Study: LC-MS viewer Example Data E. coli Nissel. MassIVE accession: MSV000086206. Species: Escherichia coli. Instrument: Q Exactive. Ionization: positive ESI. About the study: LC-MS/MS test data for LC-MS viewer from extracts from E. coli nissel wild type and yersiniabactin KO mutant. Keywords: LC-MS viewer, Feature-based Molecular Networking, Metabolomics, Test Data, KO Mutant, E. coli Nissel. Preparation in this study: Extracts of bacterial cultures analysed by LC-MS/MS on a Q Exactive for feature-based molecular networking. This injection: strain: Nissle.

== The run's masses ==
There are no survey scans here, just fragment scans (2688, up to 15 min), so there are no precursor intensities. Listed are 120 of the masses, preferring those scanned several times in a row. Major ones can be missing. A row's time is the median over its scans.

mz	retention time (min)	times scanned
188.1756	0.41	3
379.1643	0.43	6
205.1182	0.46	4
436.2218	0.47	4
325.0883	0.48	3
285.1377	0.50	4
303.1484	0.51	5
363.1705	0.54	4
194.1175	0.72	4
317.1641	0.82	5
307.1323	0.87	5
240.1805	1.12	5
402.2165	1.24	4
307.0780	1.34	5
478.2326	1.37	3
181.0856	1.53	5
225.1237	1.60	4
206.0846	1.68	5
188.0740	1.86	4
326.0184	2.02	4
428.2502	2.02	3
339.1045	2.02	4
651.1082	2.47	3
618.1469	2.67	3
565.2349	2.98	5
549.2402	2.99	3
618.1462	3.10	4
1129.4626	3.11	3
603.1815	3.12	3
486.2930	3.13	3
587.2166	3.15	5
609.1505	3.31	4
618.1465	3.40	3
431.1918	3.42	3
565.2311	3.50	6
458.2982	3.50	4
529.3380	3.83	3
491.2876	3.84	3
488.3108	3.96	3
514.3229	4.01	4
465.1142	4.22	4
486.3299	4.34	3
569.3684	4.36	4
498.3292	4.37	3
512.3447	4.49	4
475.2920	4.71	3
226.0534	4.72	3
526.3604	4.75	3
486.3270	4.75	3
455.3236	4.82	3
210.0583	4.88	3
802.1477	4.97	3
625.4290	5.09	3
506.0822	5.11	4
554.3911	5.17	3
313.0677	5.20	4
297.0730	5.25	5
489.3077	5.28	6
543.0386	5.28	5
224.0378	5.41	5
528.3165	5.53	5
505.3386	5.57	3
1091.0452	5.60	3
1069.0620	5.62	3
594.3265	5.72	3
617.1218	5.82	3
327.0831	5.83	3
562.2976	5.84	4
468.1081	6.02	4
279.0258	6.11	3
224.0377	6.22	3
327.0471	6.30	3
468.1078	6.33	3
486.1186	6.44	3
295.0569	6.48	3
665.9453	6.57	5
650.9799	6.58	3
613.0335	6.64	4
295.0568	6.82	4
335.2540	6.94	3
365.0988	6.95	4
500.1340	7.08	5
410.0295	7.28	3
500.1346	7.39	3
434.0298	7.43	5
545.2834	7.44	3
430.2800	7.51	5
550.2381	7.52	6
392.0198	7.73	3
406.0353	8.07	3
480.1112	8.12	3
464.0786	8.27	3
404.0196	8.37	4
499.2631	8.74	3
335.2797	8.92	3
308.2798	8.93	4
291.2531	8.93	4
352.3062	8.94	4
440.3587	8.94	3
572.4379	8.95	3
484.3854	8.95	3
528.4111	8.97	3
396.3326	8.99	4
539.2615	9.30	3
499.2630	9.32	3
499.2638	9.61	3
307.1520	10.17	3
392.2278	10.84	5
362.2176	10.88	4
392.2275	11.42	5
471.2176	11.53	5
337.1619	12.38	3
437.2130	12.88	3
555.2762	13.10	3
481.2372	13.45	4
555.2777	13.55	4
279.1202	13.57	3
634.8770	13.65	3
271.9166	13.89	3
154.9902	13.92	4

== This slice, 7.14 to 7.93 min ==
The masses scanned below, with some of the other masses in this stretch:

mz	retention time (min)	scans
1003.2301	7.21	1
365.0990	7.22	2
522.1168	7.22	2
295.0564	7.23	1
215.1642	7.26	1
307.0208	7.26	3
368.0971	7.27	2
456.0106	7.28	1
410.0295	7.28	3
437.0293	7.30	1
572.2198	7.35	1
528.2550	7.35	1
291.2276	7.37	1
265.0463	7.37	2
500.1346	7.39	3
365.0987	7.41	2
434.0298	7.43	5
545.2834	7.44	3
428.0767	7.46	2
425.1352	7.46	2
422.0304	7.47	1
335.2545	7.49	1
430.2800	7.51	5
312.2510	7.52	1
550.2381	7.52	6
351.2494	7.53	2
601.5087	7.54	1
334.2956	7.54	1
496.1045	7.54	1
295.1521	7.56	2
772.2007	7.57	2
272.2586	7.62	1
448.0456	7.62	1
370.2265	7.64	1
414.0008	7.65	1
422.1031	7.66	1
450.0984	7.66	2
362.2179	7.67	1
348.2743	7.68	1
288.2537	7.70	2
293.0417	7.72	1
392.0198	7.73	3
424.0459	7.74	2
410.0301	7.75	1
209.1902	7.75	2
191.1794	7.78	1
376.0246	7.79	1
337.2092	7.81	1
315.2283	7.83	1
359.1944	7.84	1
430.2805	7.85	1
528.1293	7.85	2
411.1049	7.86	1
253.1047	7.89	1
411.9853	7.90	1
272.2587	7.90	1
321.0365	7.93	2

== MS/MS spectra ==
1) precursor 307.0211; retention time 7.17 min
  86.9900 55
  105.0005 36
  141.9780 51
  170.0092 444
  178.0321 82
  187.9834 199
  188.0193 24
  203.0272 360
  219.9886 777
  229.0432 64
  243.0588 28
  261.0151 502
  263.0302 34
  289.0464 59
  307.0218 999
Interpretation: Tentatively O=C(O)C1CSC(c2csc(-c3ccccc3O)n2)=N1 (C13H10N2O3S2, [M+H]+). Confidence 0.52. Class: Carboxylic acids and derivatives.
Possible structures for C13H10N2O3S2 [M+H]+ (probability): O=C(O)C1CSC(c2csc(-c3ccccc3O)n2)=N1: 0.52; C=COc1ccc2nc(C3=NC(C(=O)O)CS3)sc2c1: 0.06; O=C(O)C1CSC(C=Cc2nc3ccc(O)cc3s2)=N1: 0.03; something else: 0.39
Peak formulas, by exact mass: 86.9900: C3H3OS+; 105.0005: C3H5O2S+; 141.9780: C5H4NS2+ (loss of C8H7NO3); 170.0092: C7H8NS2+ (loss of C6H3NO3); 178.0321: C9H8NOS+ (loss of C4H3NO2S); 187.9834: C6H6NO2S2+ (loss of C7H5NO); 203.0272: C10H7N2OS+ (loss of C3H4O2S); 219.9886: C10H6NOS2+ (loss of C3H5NO2); 229.0432: C12H9N2OS+ (loss of CH2O2S); 261.0151: C12H9N2OS2+ (loss of CH2O2); 263.0302: C12H11N2OS2+ (loss of CO2); 307.0218: precursor

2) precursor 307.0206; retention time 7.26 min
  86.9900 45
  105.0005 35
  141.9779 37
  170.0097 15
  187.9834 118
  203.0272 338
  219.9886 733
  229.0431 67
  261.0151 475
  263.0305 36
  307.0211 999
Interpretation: Tentatively O=C(O)C1CSC(c2csc(-c3ccccc3O)n2)=N1 (C13H10N2O3S2, [M+H]+). Confidence 0.55. Class: Carboxylic acids and derivatives.
Possible structures for C13H10N2O3S2 [M+H]+ (probability): O=C(O)C1CSC(c2csc(-c3ccccc3O)n2)=N1: 0.55; C=COc1ccc2nc(C3=NC(C(=O)O)CS3)sc2c1: 0.06; O=C(O)C1CSC(C=Cc2nc3ccc(O)cc3s2)=N1: 0.03; something else: 0.36
Peak formulas, by exact mass: 86.9900: C3H3OS+; 105.0005: C3H5O2S+; 141.9779: C5H4NS2+ (loss of C8H7NO3); 187.9834: C6H6NO2S2+ (loss of C7H5NO); 203.0272: C10H7N2OS+ (loss of C3H4O2S); 219.9886: C10H6NOS2+ (loss of C3H5NO2); 229.0431: C12H9N2OS+ (loss of CH2O2S); 261.0151: C12H9N2OS2+ (loss of CH2O2); 263.0305: C12H11N2OS2+ (loss of CO2); 307.0211: precursor

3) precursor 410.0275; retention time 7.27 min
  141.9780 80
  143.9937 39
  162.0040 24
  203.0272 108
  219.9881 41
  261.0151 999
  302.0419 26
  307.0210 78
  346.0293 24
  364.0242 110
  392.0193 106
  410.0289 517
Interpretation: Tentative formulas, best first: C15H12N3O9S+, score 0.13.

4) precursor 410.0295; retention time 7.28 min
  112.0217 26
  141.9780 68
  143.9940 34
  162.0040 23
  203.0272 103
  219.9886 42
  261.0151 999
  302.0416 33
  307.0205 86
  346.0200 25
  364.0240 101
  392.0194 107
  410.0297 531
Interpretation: Formula C15H11N3O9S ([M+H]+), rings plus double bonds: 12. No structure assigned.
Peak formulas, by exact mass: 141.9780: C4NO5+; 203.0272: C10H7N2OS+; 307.0205: C12H7N2O8+ (loss of C3H5NOS); 364.0240: C14H10N3O7S+ (loss of CH2O2); 392.0194: C15H10N3O8S+ (loss of H2O); 410.0297: precursor

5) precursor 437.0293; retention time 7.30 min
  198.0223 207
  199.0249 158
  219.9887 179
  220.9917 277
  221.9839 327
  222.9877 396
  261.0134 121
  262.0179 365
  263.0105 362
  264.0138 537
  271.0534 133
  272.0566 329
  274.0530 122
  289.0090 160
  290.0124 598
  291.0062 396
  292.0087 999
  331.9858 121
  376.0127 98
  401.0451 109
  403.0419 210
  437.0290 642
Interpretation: Probably not a sample metabolite as such: iron adduct ion, FeC17H16N3O6Na+. Confidence 0.56.

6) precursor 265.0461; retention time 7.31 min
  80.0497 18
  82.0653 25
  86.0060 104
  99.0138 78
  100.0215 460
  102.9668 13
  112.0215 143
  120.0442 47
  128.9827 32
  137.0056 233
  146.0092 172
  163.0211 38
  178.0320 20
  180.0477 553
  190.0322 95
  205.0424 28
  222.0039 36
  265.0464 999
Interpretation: Likely formula C12H12N2OS2 ([M+H]+, ion C12H13N2OS2+). Confidence 0.98. Class: Phenols.
Possible structures for C12H12N2OS2 [M+H]+ (probability): Oc1ccccc1C1=NC(C2N=CCS2)CS1 (in silico): 0.15; something else: 0.85
Peak formulas, by exact mass: 82.0653: C5H8N+ (loss of C7H5NOS2); 86.0060: C3H4NS+ (loss of C9H9NOS); 100.0215: C4H6NS+ (loss of C8H7NOS); 112.0215: C5H6NS+ (loss of C7H7NOS); 120.0442: C7H6NO+ (loss of C5H7NS2); 128.9827: C5H5S2+ (loss of C7H8N2O); 137.0056: C7H5OS+ (loss of C5H8N2S); 146.0092: C5H8NS2+ (loss of C7H5NO); 163.0211: C9H7OS+ (loss of C3H6N2S); 180.0477: C9H10NOS+ (loss of C3H3NS); 190.0322: C10H8NOS+ (loss of C2H5NS); 205.0424: C10H9N2OS+ (loss of C2H4S); 222.0039: C10H8NOS2+ (loss of C2H5N); 265.0464: precursor

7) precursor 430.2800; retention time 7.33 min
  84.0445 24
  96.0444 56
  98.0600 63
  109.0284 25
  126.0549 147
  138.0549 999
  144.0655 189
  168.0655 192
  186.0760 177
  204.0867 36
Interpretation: Composition C22H40NO7+; not identified further. Confidence 0.99. Class: Organooxygen compounds.
Possible structures for C22H41NO8 [M+H-H2O]+ (probability): CCCCCCCCCCCC(O)CC(=O)OC1C(O)C(CO)OC(O)C1NC(C)=O: 0.09; something else: 0.91
Peak formulas, by exact mass: 96.0444: C5H6NO+; 98.0600: C5H8NO+; 126.0549: C6H8NO2+; 138.0549: C7H8NO2+; 144.0655: C6H10NO3+; 168.0655: C8H10NO3+; 186.0760: C8H12NO4+

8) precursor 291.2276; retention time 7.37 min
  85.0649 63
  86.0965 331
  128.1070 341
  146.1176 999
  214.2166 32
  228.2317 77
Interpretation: Composition C14H31N2O4+; not identified further. Confidence 1.00.
Peak formulas, by exact mass: 85.0649: C5H9O+; 86.0965: C5H12N+; 128.1070: C7H14NO+ (loss of C7H17NO3); 146.1176: C7H16NO2+ (loss of C7H15NO2)

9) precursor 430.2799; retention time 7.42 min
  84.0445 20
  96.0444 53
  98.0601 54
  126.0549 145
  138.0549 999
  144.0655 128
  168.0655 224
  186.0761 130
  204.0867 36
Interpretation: Composition C22H40NO7+; not identified further. Confidence 0.99. Class: Organooxygen compounds.
Possible structures for C22H41NO8 [M+H-H2O]+ (probability): CCCCCCCCCCCC(O)CC(=O)OC1C(O)C(CO)OC(O)C1NC(C)=O: 0.09; something else: 0.91
Peak formulas, by exact mass: 96.0444: C5H6NO+; 98.0601: C5H8NO+; 126.0549: C6H8NO2+; 138.0549: C7H8NO2+; 144.0655: C6H10NO3+; 168.0655: C8H10NO3+; 186.0761: C8H12NO4+

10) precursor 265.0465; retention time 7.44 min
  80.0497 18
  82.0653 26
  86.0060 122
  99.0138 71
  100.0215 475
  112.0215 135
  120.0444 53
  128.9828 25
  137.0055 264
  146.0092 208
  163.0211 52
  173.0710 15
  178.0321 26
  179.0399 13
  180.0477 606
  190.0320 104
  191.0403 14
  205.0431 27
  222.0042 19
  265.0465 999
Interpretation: Likely formula C12H12N2OS2 ([M+H]+, ion C12H13N2OS2+). Confidence 0.98. Class: Phenols.
Possible structures for C12H12N2OS2 [M+H]+ (probability): Oc1ccccc1C1=NC(C2N=CCS2)CS1 (in silico): 0.15; something else: 0.85
Peak formulas, by exact mass: 82.0653: C5H8N+ (loss of C7H5NOS2); 86.0060: C3H4NS+ (loss of C9H9NOS); 100.0215: C4H6NS+ (loss of C8H7NOS); 112.0215: C5H6NS+ (loss of C7H7NOS); 120.0444: C7H6NO+ (loss of C5H7NS2); 128.9828: C5H5S2+ (loss of C7H8N2O); 137.0055: C7H5OS+ (loss of C5H8N2S); 146.0092: C5H8NS2+ (loss of C7H5NO); 163.0211: C9H7OS+ (loss of C3H6N2S); 178.0321: C9H8NOS+ (loss of C3H5NS); 180.0477: C9H10NOS+ (loss of C3H3NS); 190.0320: C10H8NOS+ (loss of C2H5NS); 205.0431: C10H9N2OS+ (loss of C2H4S); 265.0465: precursor

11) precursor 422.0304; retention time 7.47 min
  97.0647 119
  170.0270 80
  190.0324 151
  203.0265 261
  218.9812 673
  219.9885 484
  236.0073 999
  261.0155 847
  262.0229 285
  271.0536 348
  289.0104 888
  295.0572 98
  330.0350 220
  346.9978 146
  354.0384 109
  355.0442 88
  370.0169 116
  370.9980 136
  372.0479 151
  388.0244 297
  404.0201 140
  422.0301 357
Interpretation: Tentative composition C17H16N3O4S3+. Confidence 0.51.
Peak formulas, by exact mass: 97.0647: C6H9O+; 170.0270: C7H8NO2S+; 190.0324: C10H8NOS+; 203.0265: C10H7N2OS+; 219.9885: C10H6NOS2+; 236.0073: C10H8N2OS2+•; 261.0155: C12H9N2OS2+ (loss of C5H7NO3S); 262.0229: C12H10N2OS2+•; 271.0536: C14H11N2O2S+ (loss of C3H5NO2S2); 289.0104: C13H9N2O2S2+ (loss of C4H7NO2S); 346.9978: C15H11N2O2S3+ (loss of C2H5NO2); 372.0479: C17H14N3O3S2+ (loss of H2OS); 404.0201: C17H14N3O3S3+ (loss of H2O); 422.0301: precursor

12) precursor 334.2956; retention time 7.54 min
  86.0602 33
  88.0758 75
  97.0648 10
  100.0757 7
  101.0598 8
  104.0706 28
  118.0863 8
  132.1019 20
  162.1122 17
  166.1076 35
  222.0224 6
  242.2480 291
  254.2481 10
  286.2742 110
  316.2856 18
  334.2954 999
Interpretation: Likely formula C18H39NO4 ([M+H]+, ion C18H40NO4+). Confidence 0.93. Class: Organonitrogen compounds.
Possible structures for C18H39NO4 [M+H]+ (probability): CCCCCCCCCCCC[N+]([O-])(CCO)CCOCCO (in silico): 0.12; 3-[2,3-dihydroxypropyl(dodecyl)amino]propane-1,2-diol, CCCCCCCCCCCCN(CC(O)CO)CC(O)CO: 0.11; something else: 0.77
Peak formulas, by exact mass: 86.0602: C4H8NO+; 88.0758: C4H10NO+; 104.0706: C4H10NO2+; 132.1019: C6H14NO2+; 162.1122: C7H16NO3+ (loss of C11H24O); 166.1076: C6H16NO4+ (loss of C12H24); 242.2480: C15H32NO+ (loss of C3H8O3); 286.2742: C17H36NO2+ (loss of CH4O2); 316.2856: C18H38NO3+ (loss of H2O); 334.2954: precursor

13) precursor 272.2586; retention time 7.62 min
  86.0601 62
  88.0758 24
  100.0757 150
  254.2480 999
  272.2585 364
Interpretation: Likely formula C16H33NO2 ([M+H]+, ion C16H34NO2+). Confidence 0.80.
Possible structures for C16H33NO2 [M+H]+ (probability): CCCCCCCCCCCCN1CCOC(O)C1 (in silico): 0.11; something else: 0.89
Peak formulas, by exact mass: 86.0601: C4H8NO+ (loss of C12H26O); 100.0757: C5H10NO+ (loss of C11H24O); 254.2480: C16H32NO+ (loss of H2O); 272.2585: precursor

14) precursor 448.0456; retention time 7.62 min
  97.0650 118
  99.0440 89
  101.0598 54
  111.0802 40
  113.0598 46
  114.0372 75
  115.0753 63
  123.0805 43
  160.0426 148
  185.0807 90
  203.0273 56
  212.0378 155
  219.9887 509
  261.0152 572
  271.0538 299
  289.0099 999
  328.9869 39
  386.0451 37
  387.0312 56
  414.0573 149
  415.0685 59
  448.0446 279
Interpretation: Likely formula C19H17N3O4S3 ([M+H]+, ion C19H18N3O4S3+). Confidence 0.91.
Peak formulas, by exact mass: 97.0650: C6H9O+; 99.0440: C5H7O2+; 101.0598: C5H9O2+; 111.0802: C7H11O+; 113.0598: C6H9O2+; 114.0372: C5H8NS+; 115.0753: C6H11O2+; 123.0805: C8H11O+; 160.0426: C6H10NO2S+; 185.0807: C9H13O4+; 203.0273: C10H7N2OS+; 212.0378: C9H10NO3S+; 219.9887: C10H6NOS2+; 261.0152: C12H9N2OS2+ (loss of C7H9NO3S); 271.0538: C14H11N2O2S+ (loss of C5H7NO2S2); 289.0099: C13H9N2O2S2+ (loss of C6H9NO2S); 414.0573: C19H16N3O4S2+ (loss of H2S); 448.0446: precursor

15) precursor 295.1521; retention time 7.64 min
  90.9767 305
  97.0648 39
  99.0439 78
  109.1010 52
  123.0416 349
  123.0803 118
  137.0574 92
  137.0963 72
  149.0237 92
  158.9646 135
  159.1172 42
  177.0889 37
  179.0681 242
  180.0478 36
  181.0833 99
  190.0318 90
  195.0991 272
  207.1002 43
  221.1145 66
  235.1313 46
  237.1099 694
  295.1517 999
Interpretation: Tentative composition C14H24NaO5+. Confidence 0.58.
Peak formulas, by exact mass: 97.0648: C6H9O+ (loss of C8H15NaO4); 99.0439: C5H7O2+ (loss of C9H17NaO3); 109.1010: C8H13+ (loss of C6H11NaO5); 123.0416: C5H8NaO2+ (loss of C9H16O3); 123.0803: C8H11O+ (loss of C6H13NaO4); 137.0574: C6H10NaO2+ (loss of C8H14O3); 137.0963: C9H13O+ (loss of C5H11NaO4); 159.1172: C12H15+; 177.0889: C9H14NaO2+ (loss of C5H10O3); 179.0681: C8H12NaO3+ (loss of C6H12O2); 181.0833: C8H14NaO3+ (loss of C6H10O2); 195.0991: C9H16NaO3+ (loss of C5H8O2); 207.1002: C10H16NaO3+ (loss of C4H8O2); 221.1145: C11H18NaO3+ (loss of C3H6O2); 235.1313: C12H20NaO3+ (loss of C2H4O2); 237.1099: C11H18NaO4+ (loss of C3H6O); 295.1517: precursor

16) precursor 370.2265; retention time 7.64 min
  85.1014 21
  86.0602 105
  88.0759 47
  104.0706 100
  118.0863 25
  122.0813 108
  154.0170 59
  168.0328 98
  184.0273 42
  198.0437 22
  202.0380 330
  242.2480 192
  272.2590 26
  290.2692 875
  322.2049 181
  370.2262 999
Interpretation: Likely formula C16H35NO6S ([M+H]+, ion C16H36NO6S+). Confidence 0.90.
Possible structures for C16H35NO6S [M+H]+ (probability): CCCCCCCCCCCC[N+]([O-])(CCO)CCOS(=O)(=O)O (in silico): 0.22; something else: 0.78
Peak formulas, by exact mass: 86.0602: C4H8NO+; 88.0759: C4H10NO+; 104.0706: C4H10NO2+; 122.0813: C4H12NO3+; 154.0170: C3H8NO4S+; 168.0328: C4H10NO4S+; 184.0273: C4H10NO5S+ (loss of C12H26O); 202.0380: C4H12NO6S+ (loss of C12H24); 242.2480: C15H32NO+ (loss of CH4O5S); 290.2692: C16H36NO3+ (loss of SO3); 322.2049: C15H32NO4S+ (loss of CH4O2); 370.2262: precursor

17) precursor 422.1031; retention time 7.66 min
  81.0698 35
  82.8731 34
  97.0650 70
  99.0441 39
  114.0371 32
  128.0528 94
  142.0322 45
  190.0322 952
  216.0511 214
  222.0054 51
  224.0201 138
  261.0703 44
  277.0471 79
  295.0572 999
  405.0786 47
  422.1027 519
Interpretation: Tentative formulas, best first: C18H20N3O7S+, score 0.54. Top candidate: [M+H]+ of C18H19N3O7S. Under C18H20N3O7S+: assigned ions: 295.0572 C12H11N2O7+, 261.0703 C13H13N2O2S+, 224.0201 C9H6NO6+, 216.0511 C8H10NO6+, 190.0322 C10H8NOS+, 142.0322 C6H8NOS+, 128.0528 C6H10NS+, 97.0650 C6H9O+.

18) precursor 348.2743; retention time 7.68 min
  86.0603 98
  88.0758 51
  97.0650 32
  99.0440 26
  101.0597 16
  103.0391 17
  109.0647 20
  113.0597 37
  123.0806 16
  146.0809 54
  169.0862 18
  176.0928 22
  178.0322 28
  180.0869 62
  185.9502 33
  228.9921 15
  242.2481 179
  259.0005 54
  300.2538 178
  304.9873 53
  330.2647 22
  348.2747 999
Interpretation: Tentative composition C18H38NO5+. Confidence 0.60.
Peak formulas, by exact mass: 86.0603: C4H8NO+; 88.0758: C4H10NO+; 97.0650: C6H9O+; 99.0440: C5H7O2+; 101.0597: C5H9O2+; 103.0391: C4H7O3+; 109.0647: C7H9O+; 113.0597: C6H9O2+; 123.0806: C8H11O+; 146.0809: C6H12NO3+; 169.0862: C9H13O3+; 176.0928: C7H14NO4+ (loss of C11H24O); 180.0869: C6H14NO5+ (loss of C12H24); 242.2481: C15H32NO+ (loss of C3H6O4); 300.2538: C17H34NO3+ (loss of CH4O2); 330.2647: C18H36NO4+ (loss of H2O); 348.2747: precursor

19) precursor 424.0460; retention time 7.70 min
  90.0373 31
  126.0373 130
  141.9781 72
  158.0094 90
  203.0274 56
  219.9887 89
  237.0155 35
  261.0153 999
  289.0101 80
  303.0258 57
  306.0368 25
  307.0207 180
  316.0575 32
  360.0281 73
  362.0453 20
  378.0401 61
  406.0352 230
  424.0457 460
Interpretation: Likely formula C17H17N3O4S3 ([M+H]+, ion C17H18N3O4S3+). Confidence 0.98. Class: Carboxylic acids and derivatives.
Peak formulas, by exact mass: 126.0373: C6H8NS+; 141.9781: C5H4NS2+; 158.0094: C6H8NS2+; 203.0274: C10H7N2OS+; 219.9887: C10H6NOS2+; 261.0153: C12H9N2OS2+ (loss of C5H9NO3S); 289.0101: C13H9N2O2S2+ (loss of C4H9NO2S); 303.0258: C14H11N2O2S2+ (loss of C3H7NO2S); 307.0207: C13H11N2O3S2+ (loss of C4H7NOS); 360.0281: C16H14N3OS3+ (loss of CH2O2 + H2O); 378.0401: C16H16N3O2S3+ (loss of CH2O2); 406.0352: C17H16N3O3S3+ (loss of H2O); 424.0457: precursor

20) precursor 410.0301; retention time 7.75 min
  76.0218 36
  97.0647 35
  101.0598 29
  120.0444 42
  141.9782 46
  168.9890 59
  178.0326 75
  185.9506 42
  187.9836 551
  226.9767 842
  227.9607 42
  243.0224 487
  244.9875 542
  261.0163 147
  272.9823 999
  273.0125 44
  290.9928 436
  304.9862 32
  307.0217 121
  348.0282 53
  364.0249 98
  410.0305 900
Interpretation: Tentative formulas, best first: C10H17N3NaO9S2+, score 0.25.

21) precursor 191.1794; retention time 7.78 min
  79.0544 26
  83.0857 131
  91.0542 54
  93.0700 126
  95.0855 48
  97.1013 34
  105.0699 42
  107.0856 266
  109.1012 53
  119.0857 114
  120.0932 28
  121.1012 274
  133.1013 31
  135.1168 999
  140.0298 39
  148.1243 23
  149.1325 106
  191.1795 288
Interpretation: Composition C14H23+; not identified further. Confidence 1.00.
Peak formulas, by exact mass: 83.0857: C6H11+ (loss of C8H12); 91.0542: C7H7+ (loss of C7H16); 93.0700: C7H9+ (loss of C7H14); 95.0855: C7H11+ (loss of C7H12); 105.0699: C8H9+ (loss of C6H14); 107.0856: C8H11+ (loss of C6H12); 109.1012: C8H13+ (loss of C6H10); 119.0857: C9H11+ (loss of C5H12); 121.1012: C9H13+ (loss of C5H10); 135.1168: C10H15+ (loss of C4H8); 149.1325: C11H17+ (loss of C3H6); 191.1795: precursor

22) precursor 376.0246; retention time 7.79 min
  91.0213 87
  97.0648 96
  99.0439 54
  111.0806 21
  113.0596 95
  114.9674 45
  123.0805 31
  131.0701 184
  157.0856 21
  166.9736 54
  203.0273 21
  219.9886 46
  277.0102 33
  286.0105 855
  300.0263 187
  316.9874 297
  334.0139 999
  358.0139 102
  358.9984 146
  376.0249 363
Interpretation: Tentative composition C16H14N3O2S3+. Confidence 0.51.
Peak formulas, by exact mass: 91.0213: C3H7OS+; 97.0648: C6H9O+; 99.0439: C5H7O2+; 113.0596: C6H9O2+; 114.9674: C4H3S2+; 219.9886: C10H6NOS2+ (loss of C6H8N2OS); 286.0105: C13H8N3OS2+ (loss of C3H6OS); 300.0263: C14H10N3OS2+ (loss of C2H4OS); 316.9874: C14H9N2OS3+ (loss of C2H5NO); 334.0139: C14H12N3OS3+ (loss of C2H2O); 358.0139: C16H12N3OS3+ (loss of H2O); 358.9984: C16H11N2O2S3+ (loss of NH3); 376.0249: precursor

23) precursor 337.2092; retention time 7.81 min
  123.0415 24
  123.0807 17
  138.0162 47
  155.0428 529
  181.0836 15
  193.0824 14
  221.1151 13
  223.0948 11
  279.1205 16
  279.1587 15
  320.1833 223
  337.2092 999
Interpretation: [M+Na]+ of C16H30N2O4; probably Asn-C12:0, CCCCCCCCCCCC(=O)NC(CC(N)=O)C(=O)O or a near isomer. Confidence 0.80. Class: Carboxylic acids and derivatives.
Possible structures for C16H30N2O4 [M+Na]+ (probability): Asn-C12:0, CCCCCCCCCCCC(=O)NC(CC(N)=O)C(=O)O: 0.16; something else: 0.84
Peak formulas, by exact mass: 123.0415: C5H8NaO2+; 138.0162: C4H5NNaO3+ (loss of C12H25NO); 155.0428: C4H8N2NaO3+ (loss of C12H22O); 320.1833: C16H27NNaO4+ (loss of NH3); 337.2092: precursor

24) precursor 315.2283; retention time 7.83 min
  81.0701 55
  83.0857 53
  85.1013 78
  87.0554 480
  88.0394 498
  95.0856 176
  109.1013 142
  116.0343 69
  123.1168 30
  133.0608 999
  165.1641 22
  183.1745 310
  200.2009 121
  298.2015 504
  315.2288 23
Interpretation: Appears at about the same time as scan 23, and the two masses fit one molecule, C16H30N2O4, as [M+Na]+ there and [M+H]+ here. So this ion is probably C16H31N2O4+.
Peak formulas, by exact mass: 81.0701: C6H9+; 83.0857: C6H11+; 85.1013: C6H13+; 87.0554: C3H7N2O+; 88.0394: C3H6NO2+; 95.0856: C7H11+; 109.1013: C8H13+; 116.0343: C4H6NO3+ (loss of C12H25NO); 133.0608: C4H9N2O3+ (loss of C12H22O); 183.1745: C12H23O+ (loss of C4H8N2O3); 200.2009: C12H26NO+ (loss of C4H5NO3); 298.2015: C16H28NO4+ (loss of NH3); 315.2288: precursor

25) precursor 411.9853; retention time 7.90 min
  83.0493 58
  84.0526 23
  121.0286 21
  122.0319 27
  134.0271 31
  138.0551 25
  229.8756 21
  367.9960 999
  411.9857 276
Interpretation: Tentative formulas, best first: C16H15BrNO5S+, score 0.15. Neutral losses: CO2 to 367.9960. Fragments with one fitting formula: 83.0493 C5H7O+.

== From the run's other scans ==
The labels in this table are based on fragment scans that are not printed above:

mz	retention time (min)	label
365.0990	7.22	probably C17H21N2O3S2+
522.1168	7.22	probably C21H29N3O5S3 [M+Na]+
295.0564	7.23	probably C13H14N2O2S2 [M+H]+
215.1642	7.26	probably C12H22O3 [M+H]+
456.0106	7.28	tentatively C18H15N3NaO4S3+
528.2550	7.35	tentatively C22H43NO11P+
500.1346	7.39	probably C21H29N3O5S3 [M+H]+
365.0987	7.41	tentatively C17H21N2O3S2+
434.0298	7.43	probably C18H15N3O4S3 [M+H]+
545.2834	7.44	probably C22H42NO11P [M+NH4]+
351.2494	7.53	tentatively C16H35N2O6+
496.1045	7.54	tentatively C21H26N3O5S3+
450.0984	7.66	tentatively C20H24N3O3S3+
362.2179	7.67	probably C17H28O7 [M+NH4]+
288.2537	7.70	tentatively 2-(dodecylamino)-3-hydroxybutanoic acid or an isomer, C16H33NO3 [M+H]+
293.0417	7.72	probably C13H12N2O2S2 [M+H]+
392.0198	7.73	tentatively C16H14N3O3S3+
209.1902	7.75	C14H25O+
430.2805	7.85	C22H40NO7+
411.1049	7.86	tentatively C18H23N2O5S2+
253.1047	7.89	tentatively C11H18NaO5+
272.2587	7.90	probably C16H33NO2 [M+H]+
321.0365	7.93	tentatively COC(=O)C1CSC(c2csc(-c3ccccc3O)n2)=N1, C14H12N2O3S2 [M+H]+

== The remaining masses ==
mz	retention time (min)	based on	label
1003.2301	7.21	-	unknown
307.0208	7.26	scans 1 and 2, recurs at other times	tentatively O=C(O)C1CSC(c2csc(-c3ccccc3O)n2)=N1, C13H10N2O3S2 [M+H]+ (perhaps background, or a peak's tail)
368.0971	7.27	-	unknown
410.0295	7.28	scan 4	probably C15H11N3O9S [M+H]+
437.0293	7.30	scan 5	probably an iron adduct ion
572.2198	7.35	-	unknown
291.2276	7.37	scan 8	C14H31N2O4+
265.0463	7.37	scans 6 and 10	probably C12H12N2OS2 [M+H]+
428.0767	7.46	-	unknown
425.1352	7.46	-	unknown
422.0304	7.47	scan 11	tentatively C17H16N3O4S3+
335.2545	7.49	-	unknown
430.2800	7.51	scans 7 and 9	C22H40NO7+
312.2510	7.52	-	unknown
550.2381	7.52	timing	probably [M+Na]+ of the molecule that gives 545.2834 (C22H42NO11P)
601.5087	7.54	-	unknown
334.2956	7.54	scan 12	probably C18H39NO4 [M+H]+
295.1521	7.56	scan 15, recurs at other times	tentatively C14H24NaO5+ (perhaps background, or a peak's tail)
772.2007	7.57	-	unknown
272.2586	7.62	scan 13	probably C16H33NO2 [M+H]+
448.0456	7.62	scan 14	probably C19H17N3O4S3 [M+H]+
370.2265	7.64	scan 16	probably C16H35NO6S [M+H]+
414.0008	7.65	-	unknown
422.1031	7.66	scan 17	unknown
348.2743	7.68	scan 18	tentatively C18H38NO5+
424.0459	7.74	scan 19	probably C17H17N3O4S3 [M+H]+
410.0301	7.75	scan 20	unknown
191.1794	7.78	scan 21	C14H23+
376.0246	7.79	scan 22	tentatively C16H14N3O2S3+
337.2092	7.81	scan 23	likely Asn-C12:0 or an isomer, C16H30N2O4 [M+Na]+
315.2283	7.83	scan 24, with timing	probably [M+H]+ of the molecule that gives 337.2092 (likely Asn-C12:0 or an isomer)
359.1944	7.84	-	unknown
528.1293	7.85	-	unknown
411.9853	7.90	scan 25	unknown

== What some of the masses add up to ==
- At 7.44 min, 2 masses probably come from one molecule, C22H42NO11P: 545.2834 [M+NH4]+ and 550.2381 [M+Na]+.
- At 7.81 min, 2 masses probably come from one molecule, likely Asn-C12:0 or an isomer (C16H30N2O4): 337.2092 [M+Na]+ and 315.2283 [M+H]+.